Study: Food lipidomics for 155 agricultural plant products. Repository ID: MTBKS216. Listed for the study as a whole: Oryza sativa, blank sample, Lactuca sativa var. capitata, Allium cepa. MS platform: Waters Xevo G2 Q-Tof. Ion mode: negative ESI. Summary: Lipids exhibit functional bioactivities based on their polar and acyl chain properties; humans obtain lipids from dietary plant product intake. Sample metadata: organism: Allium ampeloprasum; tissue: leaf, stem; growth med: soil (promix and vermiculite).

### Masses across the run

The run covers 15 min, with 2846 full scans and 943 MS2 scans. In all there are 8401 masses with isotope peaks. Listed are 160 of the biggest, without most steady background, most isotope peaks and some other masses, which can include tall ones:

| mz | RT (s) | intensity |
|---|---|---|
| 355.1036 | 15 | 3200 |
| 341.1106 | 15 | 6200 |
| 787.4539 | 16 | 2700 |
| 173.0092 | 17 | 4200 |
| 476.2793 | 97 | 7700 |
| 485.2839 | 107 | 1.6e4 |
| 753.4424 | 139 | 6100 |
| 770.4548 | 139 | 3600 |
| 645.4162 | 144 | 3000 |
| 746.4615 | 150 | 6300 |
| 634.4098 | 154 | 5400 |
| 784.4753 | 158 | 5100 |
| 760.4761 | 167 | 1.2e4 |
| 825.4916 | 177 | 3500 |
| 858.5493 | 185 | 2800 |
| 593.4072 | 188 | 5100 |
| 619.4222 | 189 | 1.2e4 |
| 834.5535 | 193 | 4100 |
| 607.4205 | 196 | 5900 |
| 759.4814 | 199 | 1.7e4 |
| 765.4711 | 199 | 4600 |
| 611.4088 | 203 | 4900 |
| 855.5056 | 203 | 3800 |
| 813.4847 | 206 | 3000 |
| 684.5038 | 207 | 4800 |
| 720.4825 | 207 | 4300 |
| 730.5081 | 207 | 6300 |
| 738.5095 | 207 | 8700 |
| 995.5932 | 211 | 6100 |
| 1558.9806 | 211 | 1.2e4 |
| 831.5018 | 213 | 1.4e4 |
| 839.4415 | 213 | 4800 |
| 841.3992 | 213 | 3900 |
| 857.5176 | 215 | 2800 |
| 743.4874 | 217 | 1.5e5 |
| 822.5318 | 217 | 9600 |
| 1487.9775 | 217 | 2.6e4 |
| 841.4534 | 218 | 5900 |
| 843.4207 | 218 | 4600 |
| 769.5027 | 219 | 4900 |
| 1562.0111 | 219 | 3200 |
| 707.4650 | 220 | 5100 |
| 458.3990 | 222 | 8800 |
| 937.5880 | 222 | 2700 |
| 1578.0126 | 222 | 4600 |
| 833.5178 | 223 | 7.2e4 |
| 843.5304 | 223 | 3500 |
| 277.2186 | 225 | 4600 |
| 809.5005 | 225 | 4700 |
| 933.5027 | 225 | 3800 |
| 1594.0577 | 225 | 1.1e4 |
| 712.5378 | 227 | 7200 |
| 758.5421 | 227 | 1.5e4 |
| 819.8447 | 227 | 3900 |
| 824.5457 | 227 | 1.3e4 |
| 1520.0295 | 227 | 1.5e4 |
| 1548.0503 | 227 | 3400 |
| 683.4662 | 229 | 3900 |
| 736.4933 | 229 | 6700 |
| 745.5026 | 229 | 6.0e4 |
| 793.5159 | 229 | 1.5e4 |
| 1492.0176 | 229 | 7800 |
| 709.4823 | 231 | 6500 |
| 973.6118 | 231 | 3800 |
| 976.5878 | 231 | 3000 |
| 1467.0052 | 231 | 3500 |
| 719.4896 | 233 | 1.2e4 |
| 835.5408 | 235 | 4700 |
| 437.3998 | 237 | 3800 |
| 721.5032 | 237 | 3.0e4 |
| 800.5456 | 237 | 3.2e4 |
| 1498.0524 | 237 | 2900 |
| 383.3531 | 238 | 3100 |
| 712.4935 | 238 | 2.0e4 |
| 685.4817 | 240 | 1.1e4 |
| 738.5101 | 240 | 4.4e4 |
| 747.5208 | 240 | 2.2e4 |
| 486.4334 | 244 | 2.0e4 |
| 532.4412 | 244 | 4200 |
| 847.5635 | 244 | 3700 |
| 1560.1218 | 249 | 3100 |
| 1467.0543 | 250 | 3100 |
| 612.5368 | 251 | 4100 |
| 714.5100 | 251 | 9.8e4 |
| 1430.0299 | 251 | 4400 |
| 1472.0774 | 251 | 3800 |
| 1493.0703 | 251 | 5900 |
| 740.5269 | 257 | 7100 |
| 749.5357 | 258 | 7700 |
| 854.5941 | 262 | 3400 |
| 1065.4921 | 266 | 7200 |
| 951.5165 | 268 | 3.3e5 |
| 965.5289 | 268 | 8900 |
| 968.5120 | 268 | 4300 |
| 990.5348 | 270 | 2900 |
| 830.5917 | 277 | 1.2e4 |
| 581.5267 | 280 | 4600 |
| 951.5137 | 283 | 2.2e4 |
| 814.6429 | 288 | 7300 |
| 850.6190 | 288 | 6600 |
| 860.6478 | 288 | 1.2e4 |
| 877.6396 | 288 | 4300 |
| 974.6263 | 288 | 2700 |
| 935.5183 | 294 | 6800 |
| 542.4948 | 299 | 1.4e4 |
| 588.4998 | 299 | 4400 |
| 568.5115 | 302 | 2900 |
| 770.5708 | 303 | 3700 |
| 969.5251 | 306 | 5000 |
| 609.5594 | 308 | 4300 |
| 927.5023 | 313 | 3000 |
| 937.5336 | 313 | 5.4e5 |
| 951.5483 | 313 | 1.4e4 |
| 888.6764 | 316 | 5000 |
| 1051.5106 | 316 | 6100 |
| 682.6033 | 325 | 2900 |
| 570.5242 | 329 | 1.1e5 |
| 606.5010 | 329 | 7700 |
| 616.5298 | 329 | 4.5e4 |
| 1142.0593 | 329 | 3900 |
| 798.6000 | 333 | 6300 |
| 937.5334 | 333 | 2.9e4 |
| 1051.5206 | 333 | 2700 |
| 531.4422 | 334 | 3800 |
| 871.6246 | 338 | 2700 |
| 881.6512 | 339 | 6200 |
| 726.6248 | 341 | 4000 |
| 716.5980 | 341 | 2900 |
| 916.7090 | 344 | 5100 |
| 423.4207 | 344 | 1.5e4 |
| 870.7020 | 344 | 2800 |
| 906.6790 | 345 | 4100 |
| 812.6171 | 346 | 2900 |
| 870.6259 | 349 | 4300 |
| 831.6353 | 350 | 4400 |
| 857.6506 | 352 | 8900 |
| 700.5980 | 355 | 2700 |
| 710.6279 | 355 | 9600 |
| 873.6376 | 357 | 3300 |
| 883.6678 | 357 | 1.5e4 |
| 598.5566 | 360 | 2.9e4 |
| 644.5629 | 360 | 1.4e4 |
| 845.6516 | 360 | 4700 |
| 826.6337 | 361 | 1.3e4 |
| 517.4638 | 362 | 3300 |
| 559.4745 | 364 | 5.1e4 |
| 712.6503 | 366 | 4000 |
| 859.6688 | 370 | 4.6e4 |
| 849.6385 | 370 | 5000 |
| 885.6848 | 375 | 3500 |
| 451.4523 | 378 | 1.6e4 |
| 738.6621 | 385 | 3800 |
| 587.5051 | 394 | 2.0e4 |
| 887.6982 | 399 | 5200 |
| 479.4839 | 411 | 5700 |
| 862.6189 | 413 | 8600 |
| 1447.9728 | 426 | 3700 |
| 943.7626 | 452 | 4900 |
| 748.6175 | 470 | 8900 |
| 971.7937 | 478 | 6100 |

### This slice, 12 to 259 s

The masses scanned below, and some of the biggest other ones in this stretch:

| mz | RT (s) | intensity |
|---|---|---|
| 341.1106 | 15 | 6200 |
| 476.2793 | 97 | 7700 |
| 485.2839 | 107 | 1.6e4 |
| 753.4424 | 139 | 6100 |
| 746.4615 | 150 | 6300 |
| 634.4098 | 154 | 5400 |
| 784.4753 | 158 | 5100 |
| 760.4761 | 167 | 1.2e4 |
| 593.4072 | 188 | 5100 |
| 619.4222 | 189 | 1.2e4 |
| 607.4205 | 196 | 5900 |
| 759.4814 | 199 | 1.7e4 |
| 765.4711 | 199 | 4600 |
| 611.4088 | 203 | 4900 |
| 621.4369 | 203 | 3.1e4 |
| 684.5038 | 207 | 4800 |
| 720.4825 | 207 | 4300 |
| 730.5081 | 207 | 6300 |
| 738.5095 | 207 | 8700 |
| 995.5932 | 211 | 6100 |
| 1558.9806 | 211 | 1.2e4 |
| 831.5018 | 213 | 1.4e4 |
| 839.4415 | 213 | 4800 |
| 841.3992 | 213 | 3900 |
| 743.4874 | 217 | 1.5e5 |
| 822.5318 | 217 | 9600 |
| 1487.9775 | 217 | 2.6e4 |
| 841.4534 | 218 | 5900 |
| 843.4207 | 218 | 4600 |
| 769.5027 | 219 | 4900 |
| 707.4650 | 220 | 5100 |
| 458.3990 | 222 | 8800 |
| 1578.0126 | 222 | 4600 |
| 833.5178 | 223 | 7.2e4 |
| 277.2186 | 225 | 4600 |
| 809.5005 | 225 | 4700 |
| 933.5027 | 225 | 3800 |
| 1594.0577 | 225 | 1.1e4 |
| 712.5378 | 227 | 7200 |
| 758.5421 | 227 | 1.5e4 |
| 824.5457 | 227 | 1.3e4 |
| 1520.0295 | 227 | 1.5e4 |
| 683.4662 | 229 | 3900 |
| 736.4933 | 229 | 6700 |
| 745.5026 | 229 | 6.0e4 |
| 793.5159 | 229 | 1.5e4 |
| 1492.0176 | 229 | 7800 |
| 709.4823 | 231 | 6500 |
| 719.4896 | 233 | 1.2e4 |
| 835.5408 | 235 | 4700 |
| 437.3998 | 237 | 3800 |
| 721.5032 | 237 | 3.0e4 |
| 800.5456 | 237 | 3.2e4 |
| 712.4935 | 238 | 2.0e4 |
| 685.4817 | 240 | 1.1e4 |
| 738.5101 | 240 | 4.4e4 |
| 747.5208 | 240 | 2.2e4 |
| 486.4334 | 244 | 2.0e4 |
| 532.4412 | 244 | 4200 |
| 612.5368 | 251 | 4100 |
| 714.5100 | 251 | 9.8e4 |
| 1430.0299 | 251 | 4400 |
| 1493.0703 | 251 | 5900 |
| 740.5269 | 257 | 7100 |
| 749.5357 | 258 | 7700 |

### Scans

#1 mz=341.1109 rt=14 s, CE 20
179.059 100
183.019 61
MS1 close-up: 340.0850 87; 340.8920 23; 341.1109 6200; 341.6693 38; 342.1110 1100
Best ion formula, uncertain: C12H21O11-. A better scan would help confirm this. Much of the strong signal is not assigned to this ion.

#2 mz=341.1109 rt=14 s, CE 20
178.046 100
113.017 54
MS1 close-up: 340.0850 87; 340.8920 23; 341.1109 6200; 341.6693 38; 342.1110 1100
Best ion formula, uncertain: C12H21O11-. A better scan would help confirm this. Much of the strong signal is not assigned to this ion.

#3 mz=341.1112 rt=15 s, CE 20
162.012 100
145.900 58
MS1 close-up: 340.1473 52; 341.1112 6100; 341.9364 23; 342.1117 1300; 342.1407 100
Best ion formula, uncertain: C12H21O11-. A better scan would help confirm this.

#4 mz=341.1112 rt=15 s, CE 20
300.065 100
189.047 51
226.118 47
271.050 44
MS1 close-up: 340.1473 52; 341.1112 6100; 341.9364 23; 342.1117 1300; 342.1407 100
Best ion formula, uncertain: C12H21O11-. A better scan would help confirm this. Much of the strong signal is not assigned to this ion.

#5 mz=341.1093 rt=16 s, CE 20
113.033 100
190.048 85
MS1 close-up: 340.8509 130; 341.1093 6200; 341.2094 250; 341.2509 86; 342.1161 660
Best ion formula, uncertain: C12H21O11-. A better scan would help confirm this. Much of the strong signal is not assigned to this ion.

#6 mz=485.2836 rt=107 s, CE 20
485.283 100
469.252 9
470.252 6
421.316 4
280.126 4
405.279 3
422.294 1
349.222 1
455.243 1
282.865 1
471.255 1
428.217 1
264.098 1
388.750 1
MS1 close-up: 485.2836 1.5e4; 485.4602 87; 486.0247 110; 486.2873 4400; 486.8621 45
Best ion formula, uncertain: C29H42O4P-. A better scan would help confirm this.

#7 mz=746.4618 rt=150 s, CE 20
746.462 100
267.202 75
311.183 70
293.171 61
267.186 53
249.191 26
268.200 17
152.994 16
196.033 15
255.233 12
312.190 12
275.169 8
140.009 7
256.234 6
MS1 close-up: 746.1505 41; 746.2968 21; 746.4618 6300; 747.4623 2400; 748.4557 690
Best ion formula, uncertain: C38H69NO11P-.

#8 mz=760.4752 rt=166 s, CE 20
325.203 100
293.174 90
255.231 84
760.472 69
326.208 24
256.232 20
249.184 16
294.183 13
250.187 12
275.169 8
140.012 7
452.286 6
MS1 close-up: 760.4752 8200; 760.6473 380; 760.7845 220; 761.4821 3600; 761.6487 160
C39H71NO11P-; most likely C39H72NO11P as [M-H]-. No structure assigned. (p = 0.96). Class: Glycerophospholipids.
Annotated peaks:
  249.184 C16H25O2-
  255.231 C16H31O2-
  293.174 C17H25O4-
  294.183 C13H29NO4P-
  760.472 C39H71NO11P- precursor

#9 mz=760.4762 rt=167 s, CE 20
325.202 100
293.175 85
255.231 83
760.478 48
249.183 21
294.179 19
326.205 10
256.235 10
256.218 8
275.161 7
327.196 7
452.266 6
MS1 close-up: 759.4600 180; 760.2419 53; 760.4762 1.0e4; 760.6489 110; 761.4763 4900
C39H71NO11P-; most likely C39H72NO11P as [M-H]-. No structure assigned. (p = 0.96). Class: Glycerophospholipids.
Annotated peaks:
  249.183 C16H25O2-
  255.231 C16H31O2-
  293.175 C17H25O4-
  325.202 C18H29O5-
  327.196 C21H27O3-
  452.266 C24H38NO7-
  760.478 C39H71NO11P- precursor

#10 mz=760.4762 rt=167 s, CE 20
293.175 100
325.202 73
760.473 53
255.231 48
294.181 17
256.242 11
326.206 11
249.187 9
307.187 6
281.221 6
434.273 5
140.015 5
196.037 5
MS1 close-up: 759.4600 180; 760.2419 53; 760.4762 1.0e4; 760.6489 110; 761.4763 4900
C39H71NO11P-; most likely C39H72NO11P as [M-H]-. No structure assigned. (p = 0.95). Class: Glycerophospholipids.
Annotated peaks:
  196.037 C5H11NO5P-
  249.187 C16H25O2-
  255.231 C16H31O2-
  293.175 C17H25O4-
  325.202 C18H29O5-
  434.273 C21H40NO8-
  760.473 C39H71NO11P- precursor

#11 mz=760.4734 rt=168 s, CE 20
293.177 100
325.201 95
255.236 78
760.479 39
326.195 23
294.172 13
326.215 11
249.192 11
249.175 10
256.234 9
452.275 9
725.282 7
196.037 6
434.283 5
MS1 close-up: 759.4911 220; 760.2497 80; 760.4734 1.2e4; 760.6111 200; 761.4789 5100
C39H71NO11P-; most likely C39H72NO11P as [M-H]-. No structure assigned. (p = 0.95). Class: Glycerophospholipids.
Annotated peaks:
  196.037 C5H11NO5P-
  293.177 C17H25O4-
  294.172 C16H24NO4-
  325.201 C18H29O5-
  326.195 C17H28NO5-
  434.283 C25H41NO3P-
  452.275 C21H43NO7P-
  760.479 C39H71NO11P- precursor
Ranked candidates for C39H72NO11P [M-H]-:
  CCCCCCCCCCCCCCCC(=O)OCC(COP(=O)(O)OCCN)OC(=O)CC=CCC1C(O)CC(O)C1C=CC(O)CCCCC: 0.21
  CCCCCCCCCCCCCCCC(=O)OC(COC(=O)CC=CCC1C(O)CC(O)C1C=CC(O)CCCCC)COP(=O)(O)OCCN: 0.05
  other: 0.74

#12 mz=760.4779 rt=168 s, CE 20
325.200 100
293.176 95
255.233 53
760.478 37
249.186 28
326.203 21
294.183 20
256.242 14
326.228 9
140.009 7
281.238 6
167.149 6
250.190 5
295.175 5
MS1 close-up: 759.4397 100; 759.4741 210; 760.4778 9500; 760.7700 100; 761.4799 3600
C39H71NO11P-; most likely C39H72NO11P as [M-H]-. No structure assigned. (p = 0.94).
Annotated peaks:
  249.186 C16H25O2-
  255.233 C16H31O2-
  293.176 C17H25O4-
  294.183 C13H29NO4P-
  295.175 C13H27O7-
  325.200 C18H29O5-
  760.478 C39H71NO11P- precursor

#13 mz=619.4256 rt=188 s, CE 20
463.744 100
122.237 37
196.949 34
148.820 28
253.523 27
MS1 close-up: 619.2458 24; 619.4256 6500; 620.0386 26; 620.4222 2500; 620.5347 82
The ion is C36H59O8-. A better scan would help confirm this. Much of the strong signal is not assigned to this ion.

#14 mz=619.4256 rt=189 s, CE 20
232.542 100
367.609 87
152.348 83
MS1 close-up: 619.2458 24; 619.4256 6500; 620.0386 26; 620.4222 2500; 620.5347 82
The ion is C36H59O8-. A better scan would help confirm this. Much of the strong signal is not assigned to this ion.

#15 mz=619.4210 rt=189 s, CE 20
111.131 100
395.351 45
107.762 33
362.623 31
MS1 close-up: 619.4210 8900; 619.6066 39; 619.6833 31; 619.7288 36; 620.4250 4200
Best ion formula, uncertain: C36H59O8-. A better scan would help confirm this. Much of the strong signal is not assigned to this ion.

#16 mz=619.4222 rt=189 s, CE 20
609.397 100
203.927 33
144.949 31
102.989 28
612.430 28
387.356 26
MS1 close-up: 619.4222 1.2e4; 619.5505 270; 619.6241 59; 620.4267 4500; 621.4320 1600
Best ion formula, uncertain: C36H59O8-. A better scan would help confirm this. Much of the strong signal is not assigned to this ion.

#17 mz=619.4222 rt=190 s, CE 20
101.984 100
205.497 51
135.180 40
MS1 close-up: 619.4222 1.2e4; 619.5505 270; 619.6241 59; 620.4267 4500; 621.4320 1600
Best ion formula, uncertain: C36H59O8-. A better scan would help confirm this. Much of the strong signal is not assigned to this ion.

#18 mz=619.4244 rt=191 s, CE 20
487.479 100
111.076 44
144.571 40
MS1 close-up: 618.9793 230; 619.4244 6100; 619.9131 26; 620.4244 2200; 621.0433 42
Best ion formula, uncertain: C36H59O8-. A better scan would help confirm this. Much of the strong signal is not assigned to this ion.

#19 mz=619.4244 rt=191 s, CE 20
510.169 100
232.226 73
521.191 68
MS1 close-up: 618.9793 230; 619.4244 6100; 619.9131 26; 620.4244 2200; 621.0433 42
Best ion formula, uncertain: C36H59O8-. A better scan would help confirm this. Much of the strong signal is not assigned to this ion.

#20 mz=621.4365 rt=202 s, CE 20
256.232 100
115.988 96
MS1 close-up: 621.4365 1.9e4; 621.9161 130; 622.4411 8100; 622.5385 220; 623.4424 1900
The ion is C36H61O8-. A better scan would help confirm this. Much of the strong signal is not assigned to this ion.

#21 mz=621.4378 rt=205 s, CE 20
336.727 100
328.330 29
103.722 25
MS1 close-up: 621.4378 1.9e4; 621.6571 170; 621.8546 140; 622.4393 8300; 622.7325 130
The ion is C36H61O8-. A better scan would help confirm this. Much of the strong signal is not assigned to this ion.

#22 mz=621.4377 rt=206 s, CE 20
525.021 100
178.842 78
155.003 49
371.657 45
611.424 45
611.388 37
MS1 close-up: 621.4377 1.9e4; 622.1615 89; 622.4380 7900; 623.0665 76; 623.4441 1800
The ion is C36H61O8-. A better scan would help confirm this. Much of the strong signal is not assigned to this ion.

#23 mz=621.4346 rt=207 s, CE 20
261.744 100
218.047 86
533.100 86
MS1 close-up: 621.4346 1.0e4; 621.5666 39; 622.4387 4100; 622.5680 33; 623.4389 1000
The ion is C36H61O8-. A better scan would help confirm this. Much of the strong signal is not assigned to this ion.

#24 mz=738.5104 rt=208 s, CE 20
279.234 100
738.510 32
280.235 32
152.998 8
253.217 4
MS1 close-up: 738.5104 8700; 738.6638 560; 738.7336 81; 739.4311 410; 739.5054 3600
C41H73NO8P-; most likely C41H74NO8P as [M-H]-. No structure assigned. (p = 0.98). Class: Glycerophospholipids.
Annotated peaks:
  253.217 C16H29O2-
  279.234 C18H31O2-
  738.510 C41H73NO8P- precursor

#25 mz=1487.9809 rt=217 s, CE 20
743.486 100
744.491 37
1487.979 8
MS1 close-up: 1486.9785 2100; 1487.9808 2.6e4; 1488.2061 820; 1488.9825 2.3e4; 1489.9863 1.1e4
The ion is C80H145O20P2-. This ion alone may not settle the call. Much of the strong signal is not assigned to this ion.

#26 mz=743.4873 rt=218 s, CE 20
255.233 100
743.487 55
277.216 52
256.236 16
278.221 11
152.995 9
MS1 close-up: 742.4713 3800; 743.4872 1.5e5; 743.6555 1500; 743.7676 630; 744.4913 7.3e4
phosphatidylglycerol (or its isomer BMP); PG 16:0_18:3; C40H73O10P; [M-H]-.
Annotated peaks:
  152.995 C3H6O5P-
  255.233 C16H31O2-
  277.216 C18H29O2-
  743.487 C40H72O10P- precursor

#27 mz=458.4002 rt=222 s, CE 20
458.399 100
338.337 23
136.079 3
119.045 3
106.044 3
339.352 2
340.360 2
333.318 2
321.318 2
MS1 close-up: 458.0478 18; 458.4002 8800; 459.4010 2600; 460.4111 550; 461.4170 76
Best ion formula, uncertain: C30H52NO2-.

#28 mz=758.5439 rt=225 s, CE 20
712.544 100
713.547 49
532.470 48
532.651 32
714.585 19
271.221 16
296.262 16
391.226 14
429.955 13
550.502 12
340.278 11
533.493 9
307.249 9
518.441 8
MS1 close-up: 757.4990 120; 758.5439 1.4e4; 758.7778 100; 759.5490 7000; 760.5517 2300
Best ion formula, uncertain: C41H76NO11-.

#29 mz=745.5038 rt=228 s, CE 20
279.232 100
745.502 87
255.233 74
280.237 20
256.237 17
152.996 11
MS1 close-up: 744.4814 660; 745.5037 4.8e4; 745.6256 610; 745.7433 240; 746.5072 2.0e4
The fragments point to phosphatidylglycerol (or its isomer BMP): PG 16:0_18:2, C40H75O10P, [M-H]-. Chain lengths come from the fragments; sn-positions and double-bond positions are open.
Annotated peaks:
  152.996 C3H6O5P-
  255.233 C16H31O2-
  279.232 C18H31O2-
  745.502 C40H74O10P- precursor

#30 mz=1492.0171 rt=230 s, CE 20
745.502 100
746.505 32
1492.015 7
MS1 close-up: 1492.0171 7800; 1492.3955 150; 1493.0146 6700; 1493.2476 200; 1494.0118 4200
Comes out with scan 29, and the two masses fit one molecule, C40H75O10P, as [M-H]- there and [2M-H]- here. That would make the ion C80H149O20P2-.

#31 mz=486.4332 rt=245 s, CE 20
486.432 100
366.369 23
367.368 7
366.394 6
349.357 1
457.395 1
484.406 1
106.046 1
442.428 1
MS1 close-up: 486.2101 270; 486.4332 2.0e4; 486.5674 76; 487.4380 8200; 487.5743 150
The ion is C32H56NO2-. A better scan would help confirm this.

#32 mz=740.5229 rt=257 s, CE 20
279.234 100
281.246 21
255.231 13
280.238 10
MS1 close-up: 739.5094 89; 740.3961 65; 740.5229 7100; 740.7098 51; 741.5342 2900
C41H75NO8P-; most likely C41H76NO8P as [M-H]-. No structure assigned. (p = 0.97). Class: Glycerophospholipids.
Annotated peaks:
  255.231 C16H31O2-
  279.234 C18H31O2-
  281.246 C18H33O2-

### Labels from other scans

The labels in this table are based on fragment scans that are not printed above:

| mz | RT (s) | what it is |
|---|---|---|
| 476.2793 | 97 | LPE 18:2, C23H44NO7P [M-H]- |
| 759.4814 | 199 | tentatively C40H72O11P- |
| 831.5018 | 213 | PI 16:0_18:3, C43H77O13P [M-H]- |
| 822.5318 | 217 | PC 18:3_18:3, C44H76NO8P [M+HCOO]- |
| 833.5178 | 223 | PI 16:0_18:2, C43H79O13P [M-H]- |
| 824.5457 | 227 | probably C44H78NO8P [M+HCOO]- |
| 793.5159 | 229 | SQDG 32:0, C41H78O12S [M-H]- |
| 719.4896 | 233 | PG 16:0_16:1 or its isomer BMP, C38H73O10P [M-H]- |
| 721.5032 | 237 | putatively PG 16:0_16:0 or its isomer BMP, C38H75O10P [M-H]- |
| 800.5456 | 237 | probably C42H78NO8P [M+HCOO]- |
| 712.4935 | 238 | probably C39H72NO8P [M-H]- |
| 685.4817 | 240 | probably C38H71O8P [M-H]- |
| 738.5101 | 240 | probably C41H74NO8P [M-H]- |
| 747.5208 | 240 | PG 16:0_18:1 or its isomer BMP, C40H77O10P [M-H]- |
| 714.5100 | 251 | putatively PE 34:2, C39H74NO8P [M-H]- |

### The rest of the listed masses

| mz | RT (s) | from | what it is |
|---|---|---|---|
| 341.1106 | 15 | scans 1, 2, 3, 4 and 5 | tentatively C12H21O11- (the spectrum may be mixed) |
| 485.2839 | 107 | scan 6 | tentatively C29H42O4P- |
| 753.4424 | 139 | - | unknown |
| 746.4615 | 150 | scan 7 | tentatively C38H69NO11P- |
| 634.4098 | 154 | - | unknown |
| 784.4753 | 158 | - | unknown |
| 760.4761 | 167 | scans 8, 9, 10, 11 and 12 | probably C39H72NO11P [M-H]- |
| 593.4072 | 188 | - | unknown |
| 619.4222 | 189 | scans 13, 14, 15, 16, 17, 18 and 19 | probably C36H59O8- (the spectrum may be mixed) |
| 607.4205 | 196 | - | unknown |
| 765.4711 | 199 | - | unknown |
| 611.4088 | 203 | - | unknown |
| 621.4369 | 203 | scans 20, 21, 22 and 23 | probably C36H61O8- (the spectrum may be mixed) |
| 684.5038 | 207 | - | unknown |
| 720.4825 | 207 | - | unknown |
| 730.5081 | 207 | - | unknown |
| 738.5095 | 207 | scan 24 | probably C41H74NO8P [M-H]- |
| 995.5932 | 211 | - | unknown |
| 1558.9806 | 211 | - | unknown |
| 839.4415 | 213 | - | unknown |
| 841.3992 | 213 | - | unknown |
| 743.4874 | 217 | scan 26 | PG 16:0_18:3 or its isomer BMP, C40H73O10P [M-H]- |
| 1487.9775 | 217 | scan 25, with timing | probably [2M-H]- of the molecule that gives 743.4874 (PG 16:0_18:3 or its isomer BMP) |
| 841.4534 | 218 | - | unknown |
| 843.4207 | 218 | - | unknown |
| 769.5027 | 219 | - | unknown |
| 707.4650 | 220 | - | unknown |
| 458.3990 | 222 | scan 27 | tentatively C30H52NO2- |
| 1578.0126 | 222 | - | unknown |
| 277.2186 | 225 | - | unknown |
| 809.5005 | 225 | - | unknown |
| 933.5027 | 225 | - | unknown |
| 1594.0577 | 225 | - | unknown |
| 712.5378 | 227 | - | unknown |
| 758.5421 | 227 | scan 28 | tentatively C41H76NO11- |
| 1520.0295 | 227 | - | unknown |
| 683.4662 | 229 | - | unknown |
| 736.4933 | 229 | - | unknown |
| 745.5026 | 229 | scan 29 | PG 16:0_18:2 or its isomer BMP, C40H75O10P [M-H]- |
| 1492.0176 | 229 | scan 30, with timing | probably [2M-H]- of the molecule that gives 745.5026 (PG 16:0_18:2 or its isomer BMP) |
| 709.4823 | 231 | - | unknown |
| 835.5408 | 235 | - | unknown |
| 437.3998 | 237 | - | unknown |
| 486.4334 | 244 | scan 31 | probably C32H56NO2- |
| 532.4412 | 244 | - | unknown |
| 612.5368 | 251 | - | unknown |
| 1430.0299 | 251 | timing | probably [2M-H]- of the molecule that gives 714.5100 (putatively PE 34:2) |
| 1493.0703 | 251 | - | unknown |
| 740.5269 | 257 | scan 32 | probably C41H76NO8P [M-H]- |
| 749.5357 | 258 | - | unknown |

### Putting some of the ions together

- At 217 s, 2 masses probably come from one molecule, PG 16:0_18:3 or its isomer BMP (C40H73O10P): 743.4874 [M-H]- and 1487.9775 [2M-H]-.
- At 229 s, 2 masses probably come from one molecule, PG 16:0_18:2 or its isomer BMP (C40H75O10P): 745.5026 [M-H]- and 1492.0176 [2M-H]-.
- At 251 s, 2 masses probably come from one molecule, putatively PE 34:2 (C39H74NO8P): 714.5100 [M-H]- and 1430.0299 [2M-H]-.